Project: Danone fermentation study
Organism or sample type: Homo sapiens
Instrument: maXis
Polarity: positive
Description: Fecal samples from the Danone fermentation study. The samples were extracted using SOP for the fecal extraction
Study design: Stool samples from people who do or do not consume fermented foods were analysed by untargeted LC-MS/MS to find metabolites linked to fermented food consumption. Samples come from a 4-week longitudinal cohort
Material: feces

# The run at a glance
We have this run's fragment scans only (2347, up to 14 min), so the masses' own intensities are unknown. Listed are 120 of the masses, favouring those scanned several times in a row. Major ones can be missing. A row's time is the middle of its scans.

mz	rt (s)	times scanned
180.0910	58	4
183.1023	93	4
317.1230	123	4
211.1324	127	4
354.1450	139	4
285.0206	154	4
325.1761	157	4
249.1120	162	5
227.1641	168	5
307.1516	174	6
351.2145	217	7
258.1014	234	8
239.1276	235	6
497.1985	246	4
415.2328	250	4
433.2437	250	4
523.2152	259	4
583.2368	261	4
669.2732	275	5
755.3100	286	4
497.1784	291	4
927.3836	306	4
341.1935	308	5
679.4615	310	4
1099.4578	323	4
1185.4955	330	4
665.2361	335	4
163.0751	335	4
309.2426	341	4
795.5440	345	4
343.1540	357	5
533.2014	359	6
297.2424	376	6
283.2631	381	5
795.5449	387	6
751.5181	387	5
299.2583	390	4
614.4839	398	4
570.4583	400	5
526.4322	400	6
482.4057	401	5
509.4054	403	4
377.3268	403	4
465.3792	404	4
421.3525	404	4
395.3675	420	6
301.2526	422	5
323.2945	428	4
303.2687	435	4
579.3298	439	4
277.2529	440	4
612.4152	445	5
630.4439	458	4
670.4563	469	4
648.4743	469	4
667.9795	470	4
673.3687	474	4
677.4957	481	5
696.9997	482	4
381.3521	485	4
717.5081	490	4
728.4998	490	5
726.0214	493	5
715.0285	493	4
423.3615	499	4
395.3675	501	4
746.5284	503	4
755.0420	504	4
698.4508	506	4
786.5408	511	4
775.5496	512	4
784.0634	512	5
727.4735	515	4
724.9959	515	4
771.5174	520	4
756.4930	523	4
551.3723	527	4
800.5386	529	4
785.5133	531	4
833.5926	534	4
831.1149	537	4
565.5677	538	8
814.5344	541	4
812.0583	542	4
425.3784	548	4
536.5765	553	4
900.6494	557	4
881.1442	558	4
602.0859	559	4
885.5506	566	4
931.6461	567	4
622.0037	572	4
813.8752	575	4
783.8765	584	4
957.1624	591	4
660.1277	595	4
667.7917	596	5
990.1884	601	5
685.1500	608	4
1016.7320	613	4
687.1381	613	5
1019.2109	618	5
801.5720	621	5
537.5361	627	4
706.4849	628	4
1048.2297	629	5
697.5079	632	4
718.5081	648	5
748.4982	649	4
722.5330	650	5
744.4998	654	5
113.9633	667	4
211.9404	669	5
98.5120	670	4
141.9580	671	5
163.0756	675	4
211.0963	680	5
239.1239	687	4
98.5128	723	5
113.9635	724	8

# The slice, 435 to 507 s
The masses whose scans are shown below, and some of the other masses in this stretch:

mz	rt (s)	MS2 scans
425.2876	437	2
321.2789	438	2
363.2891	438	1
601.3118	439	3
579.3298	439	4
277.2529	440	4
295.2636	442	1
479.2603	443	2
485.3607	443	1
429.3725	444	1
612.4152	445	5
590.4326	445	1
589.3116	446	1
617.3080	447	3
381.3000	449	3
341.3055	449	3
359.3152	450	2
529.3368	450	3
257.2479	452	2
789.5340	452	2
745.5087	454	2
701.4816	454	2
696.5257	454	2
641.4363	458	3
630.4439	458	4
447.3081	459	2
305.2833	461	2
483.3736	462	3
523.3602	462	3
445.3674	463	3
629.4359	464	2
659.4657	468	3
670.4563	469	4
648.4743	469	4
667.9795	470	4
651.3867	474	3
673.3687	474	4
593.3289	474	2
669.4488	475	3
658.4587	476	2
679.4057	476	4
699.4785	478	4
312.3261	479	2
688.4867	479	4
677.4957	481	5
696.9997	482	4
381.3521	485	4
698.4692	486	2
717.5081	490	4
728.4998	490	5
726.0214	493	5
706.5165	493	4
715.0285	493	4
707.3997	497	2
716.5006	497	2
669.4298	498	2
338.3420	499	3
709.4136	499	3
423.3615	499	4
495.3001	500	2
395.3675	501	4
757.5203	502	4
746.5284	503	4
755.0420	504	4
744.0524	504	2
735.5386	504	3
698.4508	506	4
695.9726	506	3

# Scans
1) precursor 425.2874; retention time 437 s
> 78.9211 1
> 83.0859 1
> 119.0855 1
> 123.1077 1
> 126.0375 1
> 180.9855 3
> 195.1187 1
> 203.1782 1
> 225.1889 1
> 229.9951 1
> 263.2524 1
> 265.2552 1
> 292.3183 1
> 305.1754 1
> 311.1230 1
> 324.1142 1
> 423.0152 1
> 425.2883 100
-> Tentative composition C22H42NaO6+. A better scan would help confirm this.

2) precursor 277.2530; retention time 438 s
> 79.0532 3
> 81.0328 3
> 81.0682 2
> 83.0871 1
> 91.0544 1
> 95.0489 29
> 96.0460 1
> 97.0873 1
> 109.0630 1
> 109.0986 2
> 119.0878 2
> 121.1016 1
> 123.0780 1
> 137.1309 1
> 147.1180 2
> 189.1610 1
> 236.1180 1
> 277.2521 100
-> C19H33O+; most likely C19H32O as [M+H]+. No structure assigned. A better scan would help confirm this.
Fragment ions: 79.0532 C6H7+; 81.0328 C5H5O+; 91.0544 C7H7+; 95.0489 C6H7O+; 277.2521 C19H33O+ (precursor)
Chance of each structure for C19H32O [M+H]+: 3-tridecylphenol, CCCCCCCCCCCCCc1cccc(O)c1 25%; 2-[(E)-pentadec-1-enyl]furan, CCCCCCCCCCCCCC=Cc1ccco1 4%; none of these 71%

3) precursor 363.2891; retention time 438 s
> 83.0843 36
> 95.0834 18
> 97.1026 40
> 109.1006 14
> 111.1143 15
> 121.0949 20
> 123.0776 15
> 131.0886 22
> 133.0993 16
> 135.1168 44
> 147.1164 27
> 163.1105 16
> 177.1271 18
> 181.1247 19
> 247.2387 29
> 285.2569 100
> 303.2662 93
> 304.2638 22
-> Tentative composition C23H39O3+.
Fragment ions: 109.1006 C8H13+; 135.1168 C10H15+; 147.1164 C11H15+; 177.1271 C12H17O+; 285.2569 C21H33+; 303.2662 C21H35O+

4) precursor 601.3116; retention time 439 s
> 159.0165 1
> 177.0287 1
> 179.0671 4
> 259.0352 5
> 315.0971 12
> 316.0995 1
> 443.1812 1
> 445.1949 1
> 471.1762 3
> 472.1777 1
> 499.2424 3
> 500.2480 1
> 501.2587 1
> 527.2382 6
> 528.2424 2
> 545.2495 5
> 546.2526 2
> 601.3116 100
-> C28H51NaO10P+; most likely C28H51O10P as [M+Na]+. No structure assigned.
Fragment ions: 177.0287 C4H11NaO4P+; 179.0671 C8H12NaO3+; 443.1812 C19H33NaO8P+; 445.1949 C19H35NaO8P+; 471.1762 C20H33NaO9P+; 527.2382 C24H41NaO9P+; 545.2495 C24H43NaO10P+; 601.3116 C28H51NaO10P+ (precursor)

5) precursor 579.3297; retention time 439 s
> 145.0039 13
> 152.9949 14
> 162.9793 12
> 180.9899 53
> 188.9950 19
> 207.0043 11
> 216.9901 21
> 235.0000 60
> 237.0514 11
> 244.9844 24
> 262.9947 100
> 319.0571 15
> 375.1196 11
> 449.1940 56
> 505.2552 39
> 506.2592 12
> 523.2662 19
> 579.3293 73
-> Comes out with scan 4, and together they fit one molecule, C28H51O10P, as [M+Na]+ there and [M+H]+ here. The ion is then C28H52O10P+.
Fragment ions: 145.0039 C5H6O3P+; 152.9949 C3H6O5P+; 162.9793 C4H4O5P+; 180.9899 C4H6O6P+; 188.9950 C6H6O5P+; 207.0043 C6H8O6P+; 216.9901 C7H6O6P+; 235.0000 C7H8O7P+; 237.0514 C8H14O6P+; 244.9844 C8H6O7P+; 262.9947 C8H8O8P+; 449.1940 C20H34O9P+; 505.2552 C24H42O9P+; 523.2662 C24H44O10P+; 579.3293 C28H52O10P+ (precursor)

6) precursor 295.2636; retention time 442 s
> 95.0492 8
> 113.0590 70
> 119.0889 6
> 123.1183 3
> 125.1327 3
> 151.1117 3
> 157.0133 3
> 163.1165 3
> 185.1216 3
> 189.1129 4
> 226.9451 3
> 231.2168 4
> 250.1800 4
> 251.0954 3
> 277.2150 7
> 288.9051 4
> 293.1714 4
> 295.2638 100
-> C19H35O2+; most likely C19H34O2 as [M+H]+. No structure assigned.
Fragment ions: 95.0492 C6H7O+; 113.0590 C6H9O2+; 125.1327 C9H17+; 151.1117 C10H15O+; 295.2638 C19H35O2+ (precursor)
Chance of each structure for C19H34O2 [M+H]+: 2-methylpropyl (2E,4E)-3,7,11-trimethyldodeca-2,4-dienoate, CC(C=CCC(C)CCCC(C)C)=CC(=O)OCC(C)C 8%; propan-2-yl 3,7,10,11-tetramethyldodeca-2,4-dienoate, CC(C=CCC(C)CCC(C)C(C)C)=CC(=O)OC(C)C 7%; tridecyl (E)-3-cyclopropylprop-2-enoate, CCCCCCCCCCCCCOC(=O)C=CC1CC1 6%; butan-2-yl (2E,4E)-3,7,11-trimethyldodeca-2,4-dienoate, CCC(C)OC(=O)C=C(C)C=CCC(C)CCCC(C)C 5%; tridecyl (2E,4E)-hexa-2,4-dienoate, CC=CC=CC(=O)OCCCCCCCCCCCCC 5%; none of these 69%

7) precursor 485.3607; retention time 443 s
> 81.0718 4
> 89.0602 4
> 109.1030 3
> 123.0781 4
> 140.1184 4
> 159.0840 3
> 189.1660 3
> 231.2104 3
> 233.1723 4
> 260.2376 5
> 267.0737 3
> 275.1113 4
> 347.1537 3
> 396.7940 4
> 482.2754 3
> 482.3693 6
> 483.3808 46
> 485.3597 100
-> Tentative composition C31H49O4+. A better scan would help confirm this.

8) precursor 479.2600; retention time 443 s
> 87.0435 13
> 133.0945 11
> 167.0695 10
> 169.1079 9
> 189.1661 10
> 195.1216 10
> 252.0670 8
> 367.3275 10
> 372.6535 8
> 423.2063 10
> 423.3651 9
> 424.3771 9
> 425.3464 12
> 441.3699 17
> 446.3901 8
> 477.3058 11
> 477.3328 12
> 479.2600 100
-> Tentative composition C24H40NaO8+. A better scan would help confirm this.

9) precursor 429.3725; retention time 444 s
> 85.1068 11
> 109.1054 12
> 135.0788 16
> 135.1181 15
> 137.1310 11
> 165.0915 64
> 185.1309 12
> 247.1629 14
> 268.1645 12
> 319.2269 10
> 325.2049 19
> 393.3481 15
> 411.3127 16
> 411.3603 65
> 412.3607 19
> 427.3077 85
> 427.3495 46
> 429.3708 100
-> Tentative composition C29H49O2+.

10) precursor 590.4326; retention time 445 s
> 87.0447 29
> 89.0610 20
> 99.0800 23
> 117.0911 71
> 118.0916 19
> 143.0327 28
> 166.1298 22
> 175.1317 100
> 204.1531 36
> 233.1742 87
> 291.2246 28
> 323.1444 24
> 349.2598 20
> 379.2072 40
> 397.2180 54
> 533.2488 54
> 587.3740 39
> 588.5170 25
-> Small ions: 117.0911 C6H13O2+, 87.0447 C4H7O2+.

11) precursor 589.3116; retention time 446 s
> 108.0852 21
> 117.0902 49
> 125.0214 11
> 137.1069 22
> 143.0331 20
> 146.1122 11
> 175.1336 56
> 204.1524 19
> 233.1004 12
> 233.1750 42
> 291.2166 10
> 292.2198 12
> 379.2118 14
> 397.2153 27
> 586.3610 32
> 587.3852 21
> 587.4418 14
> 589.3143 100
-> Small ions: 137.1069 C8H13N2+.

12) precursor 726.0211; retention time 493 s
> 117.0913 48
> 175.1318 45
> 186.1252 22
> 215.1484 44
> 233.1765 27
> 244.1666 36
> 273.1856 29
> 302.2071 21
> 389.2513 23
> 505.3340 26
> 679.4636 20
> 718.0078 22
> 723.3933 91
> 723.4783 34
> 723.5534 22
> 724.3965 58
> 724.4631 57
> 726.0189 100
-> Small ions: 117.0913 C6H13O2+.

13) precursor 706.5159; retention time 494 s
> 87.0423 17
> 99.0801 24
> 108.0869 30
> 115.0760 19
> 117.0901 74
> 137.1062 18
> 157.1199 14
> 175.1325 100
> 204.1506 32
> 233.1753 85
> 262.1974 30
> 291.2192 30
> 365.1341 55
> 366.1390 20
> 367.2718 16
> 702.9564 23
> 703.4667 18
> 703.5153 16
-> Small ions: 137.1062 C8H13N2+, 115.0760 C6H11O2+.

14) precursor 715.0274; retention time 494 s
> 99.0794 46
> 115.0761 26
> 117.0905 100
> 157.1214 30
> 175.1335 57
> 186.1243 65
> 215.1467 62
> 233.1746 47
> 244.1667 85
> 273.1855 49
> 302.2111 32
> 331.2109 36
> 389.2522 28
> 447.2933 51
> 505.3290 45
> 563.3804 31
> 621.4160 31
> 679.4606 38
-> Small ions: 115.0761 C6H11O2+.

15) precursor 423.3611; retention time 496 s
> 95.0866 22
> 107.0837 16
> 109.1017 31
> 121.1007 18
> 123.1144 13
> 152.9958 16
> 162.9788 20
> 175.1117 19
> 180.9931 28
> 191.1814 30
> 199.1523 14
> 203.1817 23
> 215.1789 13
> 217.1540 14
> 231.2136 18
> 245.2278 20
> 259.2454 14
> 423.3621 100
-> Tentative composition C30H47O+. Some main peaks are unassigned, so the spectrum may be mixed.

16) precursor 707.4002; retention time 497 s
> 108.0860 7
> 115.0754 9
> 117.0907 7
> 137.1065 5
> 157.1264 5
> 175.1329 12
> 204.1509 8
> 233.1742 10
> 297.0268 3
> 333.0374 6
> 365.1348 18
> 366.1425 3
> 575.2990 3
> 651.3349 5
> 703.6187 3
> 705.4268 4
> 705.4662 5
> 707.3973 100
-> Neutral losses: C4H8 to 651.3349. Small ions: 137.1065 C8H13N2+, 115.0754 C6H11O2+.

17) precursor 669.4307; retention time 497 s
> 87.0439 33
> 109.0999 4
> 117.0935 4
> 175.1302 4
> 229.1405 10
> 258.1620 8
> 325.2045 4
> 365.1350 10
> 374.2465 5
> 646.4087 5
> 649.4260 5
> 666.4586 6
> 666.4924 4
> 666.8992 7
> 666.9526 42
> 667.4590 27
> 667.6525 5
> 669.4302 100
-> Neutral losses: HF to 649.4260. Small ions: 87.0439 C4H7O2+.

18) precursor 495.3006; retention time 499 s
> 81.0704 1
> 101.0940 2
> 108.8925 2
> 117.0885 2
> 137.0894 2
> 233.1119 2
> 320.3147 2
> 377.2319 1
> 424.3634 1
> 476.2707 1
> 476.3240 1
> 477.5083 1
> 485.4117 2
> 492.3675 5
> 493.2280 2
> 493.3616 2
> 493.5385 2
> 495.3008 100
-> The ion is C29H45NaO3P+. This ion alone may not settle the call.

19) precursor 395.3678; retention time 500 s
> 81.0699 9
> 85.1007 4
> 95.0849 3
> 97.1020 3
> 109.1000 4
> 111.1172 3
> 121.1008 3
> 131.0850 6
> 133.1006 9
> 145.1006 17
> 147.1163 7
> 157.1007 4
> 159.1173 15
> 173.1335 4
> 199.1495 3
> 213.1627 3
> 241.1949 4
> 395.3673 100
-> Tentative composition C29H47+. Likely class: Steroids and steroid derivatives.
Fragment ions: 81.0699 C6H9+; 85.1007 C6H13+; 95.0849 C7H11+; 97.1020 C7H13+; 111.1172 C8H15+; 121.1008 C9H13+; 131.0850 C10H11+; 133.1006 C10H13+; 145.1006 C11H13+; 147.1163 C11H15+; 157.1007 C12H13+; 159.1173 C12H15+; 213.1627 C16H21+; 241.1949 C18H25+; 395.3673 C29H47+ (precursor)
Chance of each structure: Ikshusterol, CCC(CCC(C)C1CCC2C3C(O)C=C4CC(O)CCC4(C)C3CCC12C)C(C)C as [M+H-2H2O]+ 19%; Stigmast-4-ene-3,6-diol, CCC(CCC(C)C1CCC2C3CC(O)C4=CC(O)CCC4(C)C3CCC12C)C(C)C as [M+H-2H2O]+ 4%; CCC(CCC(C)C1CCC2C3C=CC4=CC=CCC4(C)C3CCC12C)C(C)C as [M+H]+ 4%; none of these 73%

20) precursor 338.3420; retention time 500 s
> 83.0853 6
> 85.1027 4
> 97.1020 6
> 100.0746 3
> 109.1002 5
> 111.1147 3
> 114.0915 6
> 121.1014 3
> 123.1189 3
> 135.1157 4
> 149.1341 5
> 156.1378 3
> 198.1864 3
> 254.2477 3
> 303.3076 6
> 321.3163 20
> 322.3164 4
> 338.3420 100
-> Probably FA 22:1 amide, C22H43NO, as [M+H]+.
Fragment ions: 83.0853 C6H11+; 97.1020 C7H13+; 100.0746 C5H10NO+; 109.1002 C8H13+; 114.0915 C6H12NO+; 121.1014 C9H13+; 135.1157 C10H15+; 156.1378 C9H18NO+; 254.2477 C16H32NO+; 321.3163 C22H41O+; 338.3420 C22H44NO+ (precursor)

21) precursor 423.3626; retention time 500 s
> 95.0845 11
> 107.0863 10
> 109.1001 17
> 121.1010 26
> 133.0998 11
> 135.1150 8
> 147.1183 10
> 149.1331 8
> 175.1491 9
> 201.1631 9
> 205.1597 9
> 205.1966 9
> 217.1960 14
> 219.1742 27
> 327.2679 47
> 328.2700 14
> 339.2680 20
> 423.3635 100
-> C30H47O+; most likely C30H46O as [M+H]+. No structure assigned.
Fragment ions: 95.0845 C7H11+; 107.0863 C8H11+; 109.1001 C8H13+; 121.1010 C9H13+; 149.1331 C11H17+; 201.1631 C15H21+; 217.1960 C16H25+; 219.1742 C15H23O+; 327.2679 C23H35O+; 339.2680 C24H35O+; 423.3635 C30H47O+ (precursor)

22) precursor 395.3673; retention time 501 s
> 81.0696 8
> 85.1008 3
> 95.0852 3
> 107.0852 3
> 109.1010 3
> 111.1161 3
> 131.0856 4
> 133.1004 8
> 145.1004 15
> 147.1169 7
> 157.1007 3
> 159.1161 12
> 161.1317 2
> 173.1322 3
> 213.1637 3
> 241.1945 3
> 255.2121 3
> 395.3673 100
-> Tentative composition C29H47+. Likely class: Steroids and steroid derivatives.
Fragment ions: 81.0696 C6H9+; 85.1008 C6H13+; 95.0852 C7H11+; 107.0852 C8H11+; 109.1010 C8H13+; 111.1161 C8H15+; 131.0856 C10H11+; 133.1004 C10H13+; 145.1004 C11H13+; 147.1169 C11H15+; 157.1007 C12H13+; 159.1161 C12H15+; 161.1317 C12H17+; 173.1322 C13H17+; 213.1637 C16H21+; 241.1945 C18H25+; 395.3673 C29H47+ (precursor)
Chance of each structure: Ikshusterol, CCC(CCC(C)C1CCC2C3C(O)C=C4CC(O)CCC4(C)C3CCC12C)C(C)C as [M+H-2H2O]+ 19%; Stigmast-4-ene-3,6-diol, CCC(CCC(C)C1CCC2C3CC(O)C4=CC(O)CCC4(C)C3CCC12C)C(C)C as [M+H-2H2O]+ 4%; CCC(CCC(C)C1CCC2C3C=CC4=CC=CCC4(C)C3CCC12C)C(C)C as [M+H]+ 4%; none of these 73%

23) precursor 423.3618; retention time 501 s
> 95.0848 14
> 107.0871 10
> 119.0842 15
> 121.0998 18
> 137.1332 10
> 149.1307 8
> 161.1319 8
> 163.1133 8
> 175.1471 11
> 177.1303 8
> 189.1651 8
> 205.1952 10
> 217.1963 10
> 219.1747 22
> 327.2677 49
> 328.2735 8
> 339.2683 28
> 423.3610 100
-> C30H47O+; most likely C30H46O as [M+H]+. No structure assigned.
Fragment ions: 95.0848 C7H11+; 137.1332 C10H17+; 161.1319 C12H17+; 175.1471 C13H19+; 205.1952 C15H25+; 219.1747 C15H23O+; 327.2677 C23H35O+; 339.2683 C24H35O+; 423.3610 C30H47O+ (precursor)

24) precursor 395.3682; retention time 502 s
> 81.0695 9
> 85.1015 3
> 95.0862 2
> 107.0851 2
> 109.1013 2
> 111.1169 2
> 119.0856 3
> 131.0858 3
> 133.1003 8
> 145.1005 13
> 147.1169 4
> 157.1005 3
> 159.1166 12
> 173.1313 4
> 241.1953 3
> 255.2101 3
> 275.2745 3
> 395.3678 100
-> Tentative composition C29H47+. Likely class: Steroids and steroid derivatives.
Fragment ions: 81.0695 C6H9+; 85.1015 C6H13+; 95.0862 C7H11+; 107.0851 C8H11+; 109.1013 C8H13+; 111.1169 C8H15+; 119.0856 C9H11+; 131.0858 C10H11+; 133.1003 C10H13+; 145.1005 C11H13+; 147.1169 C11H15+; 157.1005 C12H13+; 159.1166 C12H15+; 173.1313 C13H17+; 241.1953 C18H25+; 255.2101 C19H27+; 275.2745 C20H35+; 395.3678 C29H47+ (precursor)
Chance of each structure: Ikshusterol, CCC(CCC(C)C1CCC2C3C(O)C=C4CC(O)CCC4(C)C3CCC12C)C(C)C as [M+H-2H2O]+ 19%; Stigmast-4-ene-3,6-diol, CCC(CCC(C)C1CCC2C3CC(O)C4=CC(O)CCC4(C)C3CCC12C)C(C)C as [M+H-2H2O]+ 4%; CCC(CCC(C)C1CCC2C3C=CC4=CC=CCC4(C)C3CCC12C)C(C)C as [M+H]+ 4%; none of these 73%

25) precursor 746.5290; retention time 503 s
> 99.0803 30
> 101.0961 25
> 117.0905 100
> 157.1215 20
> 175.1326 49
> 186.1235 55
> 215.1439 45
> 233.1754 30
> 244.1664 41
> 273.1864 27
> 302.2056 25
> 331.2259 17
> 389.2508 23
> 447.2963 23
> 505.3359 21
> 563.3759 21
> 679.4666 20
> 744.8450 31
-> Small ions: 101.0961 C6H13O+.

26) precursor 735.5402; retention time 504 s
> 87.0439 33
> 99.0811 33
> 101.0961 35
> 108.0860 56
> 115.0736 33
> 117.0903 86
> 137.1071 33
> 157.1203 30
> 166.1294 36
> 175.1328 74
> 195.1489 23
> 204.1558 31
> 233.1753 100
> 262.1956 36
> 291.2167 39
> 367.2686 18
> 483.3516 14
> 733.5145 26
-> Small ions: 137.1071 C8H13N2+, 101.0961 C6H13O+, 99.0811 C6H11O+, 87.0439 C4H7O2+.

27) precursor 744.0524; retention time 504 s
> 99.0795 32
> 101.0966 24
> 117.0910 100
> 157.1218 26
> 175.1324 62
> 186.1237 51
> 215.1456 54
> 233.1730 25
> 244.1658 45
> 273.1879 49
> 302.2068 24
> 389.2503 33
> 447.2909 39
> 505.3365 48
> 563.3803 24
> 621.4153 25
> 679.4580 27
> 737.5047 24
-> Small ions: 117.0910 C6H13O2+, 101.0966 C6H13O+.

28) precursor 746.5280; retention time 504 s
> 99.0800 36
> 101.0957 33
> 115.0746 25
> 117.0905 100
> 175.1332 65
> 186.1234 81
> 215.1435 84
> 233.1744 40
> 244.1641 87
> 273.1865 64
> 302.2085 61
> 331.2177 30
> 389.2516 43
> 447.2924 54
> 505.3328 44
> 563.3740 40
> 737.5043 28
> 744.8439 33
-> No confident match or formula.

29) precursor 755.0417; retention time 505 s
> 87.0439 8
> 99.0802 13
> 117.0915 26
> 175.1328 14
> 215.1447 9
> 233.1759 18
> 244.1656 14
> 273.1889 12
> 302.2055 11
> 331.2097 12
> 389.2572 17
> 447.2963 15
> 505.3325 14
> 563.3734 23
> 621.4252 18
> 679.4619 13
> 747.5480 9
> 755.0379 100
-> Small ions: 117.0915 C6H13O2+, 87.0439 C4H7O2+.

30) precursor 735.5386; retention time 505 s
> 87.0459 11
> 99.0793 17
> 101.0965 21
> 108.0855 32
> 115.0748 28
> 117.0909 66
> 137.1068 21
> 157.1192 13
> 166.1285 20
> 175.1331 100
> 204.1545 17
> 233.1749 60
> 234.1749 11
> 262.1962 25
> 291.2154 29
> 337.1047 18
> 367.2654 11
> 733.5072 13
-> Small ions: 137.1068 C8H13N2+, 117.0909 C6H13O2+, 101.0965 C6H13O+.

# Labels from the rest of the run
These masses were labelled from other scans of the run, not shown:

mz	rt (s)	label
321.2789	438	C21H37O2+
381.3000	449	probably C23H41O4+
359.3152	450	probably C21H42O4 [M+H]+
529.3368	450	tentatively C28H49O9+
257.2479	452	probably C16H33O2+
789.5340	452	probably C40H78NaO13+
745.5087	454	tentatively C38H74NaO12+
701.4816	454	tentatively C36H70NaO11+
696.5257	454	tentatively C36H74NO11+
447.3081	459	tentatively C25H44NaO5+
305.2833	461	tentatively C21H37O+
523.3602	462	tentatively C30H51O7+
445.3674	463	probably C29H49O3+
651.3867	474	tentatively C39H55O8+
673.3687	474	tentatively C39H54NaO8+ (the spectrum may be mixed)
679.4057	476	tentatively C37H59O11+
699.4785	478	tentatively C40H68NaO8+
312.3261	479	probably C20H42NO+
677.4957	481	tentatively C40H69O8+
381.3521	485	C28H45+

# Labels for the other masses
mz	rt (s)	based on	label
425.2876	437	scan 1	tentatively C22H42NaO6+
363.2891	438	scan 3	tentatively C23H39O3+
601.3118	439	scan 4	probably C28H51O10P [M+Na]+
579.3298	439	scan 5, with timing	probably [M+H]+ of the molecule that gives 601.3118 (C28H51O10P)
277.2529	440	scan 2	probably C19H32O [M+H]+
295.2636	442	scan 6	probably C19H34O2 [M+H]+
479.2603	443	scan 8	tentatively C24H40NaO8+
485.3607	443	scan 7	tentatively C31H49O4+
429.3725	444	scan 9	tentatively C29H49O2+
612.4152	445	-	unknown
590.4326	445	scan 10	unknown
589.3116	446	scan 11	unknown
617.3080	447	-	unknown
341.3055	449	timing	probably [M+H-H2O]+ of the molecule that gives 359.3152 (C21H42O4)
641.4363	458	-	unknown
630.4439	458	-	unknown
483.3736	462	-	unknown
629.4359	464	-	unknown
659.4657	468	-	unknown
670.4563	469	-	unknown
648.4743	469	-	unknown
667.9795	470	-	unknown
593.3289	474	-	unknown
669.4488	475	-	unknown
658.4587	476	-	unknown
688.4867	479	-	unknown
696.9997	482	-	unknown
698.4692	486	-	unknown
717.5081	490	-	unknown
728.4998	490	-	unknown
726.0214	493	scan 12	unknown
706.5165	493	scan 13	unknown
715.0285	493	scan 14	unknown
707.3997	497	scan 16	unknown
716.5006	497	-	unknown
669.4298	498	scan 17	unknown
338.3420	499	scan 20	likely FA 22:1 amide, C22H43NO [M+H]+, usually a lab contaminant
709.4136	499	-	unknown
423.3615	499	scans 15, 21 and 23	probably C30H46O [M+H]+
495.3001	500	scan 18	probably C29H45NaO3P+
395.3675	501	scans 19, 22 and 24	tentatively C29H47+
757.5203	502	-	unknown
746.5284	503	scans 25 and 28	unknown
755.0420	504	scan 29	unknown
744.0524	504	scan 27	unknown
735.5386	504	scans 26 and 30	unknown
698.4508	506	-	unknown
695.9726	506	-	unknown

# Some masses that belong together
- At 439 s, 2 masses probably come from one molecule, C28H51O10P: 601.3118 [M+Na]+ and 579.3298 [M+H]+.
- At 450 s, 2 masses probably come from one molecule, C21H42O4: 359.3152 [M+H]+ and 341.3055 [M+H-H2O]+.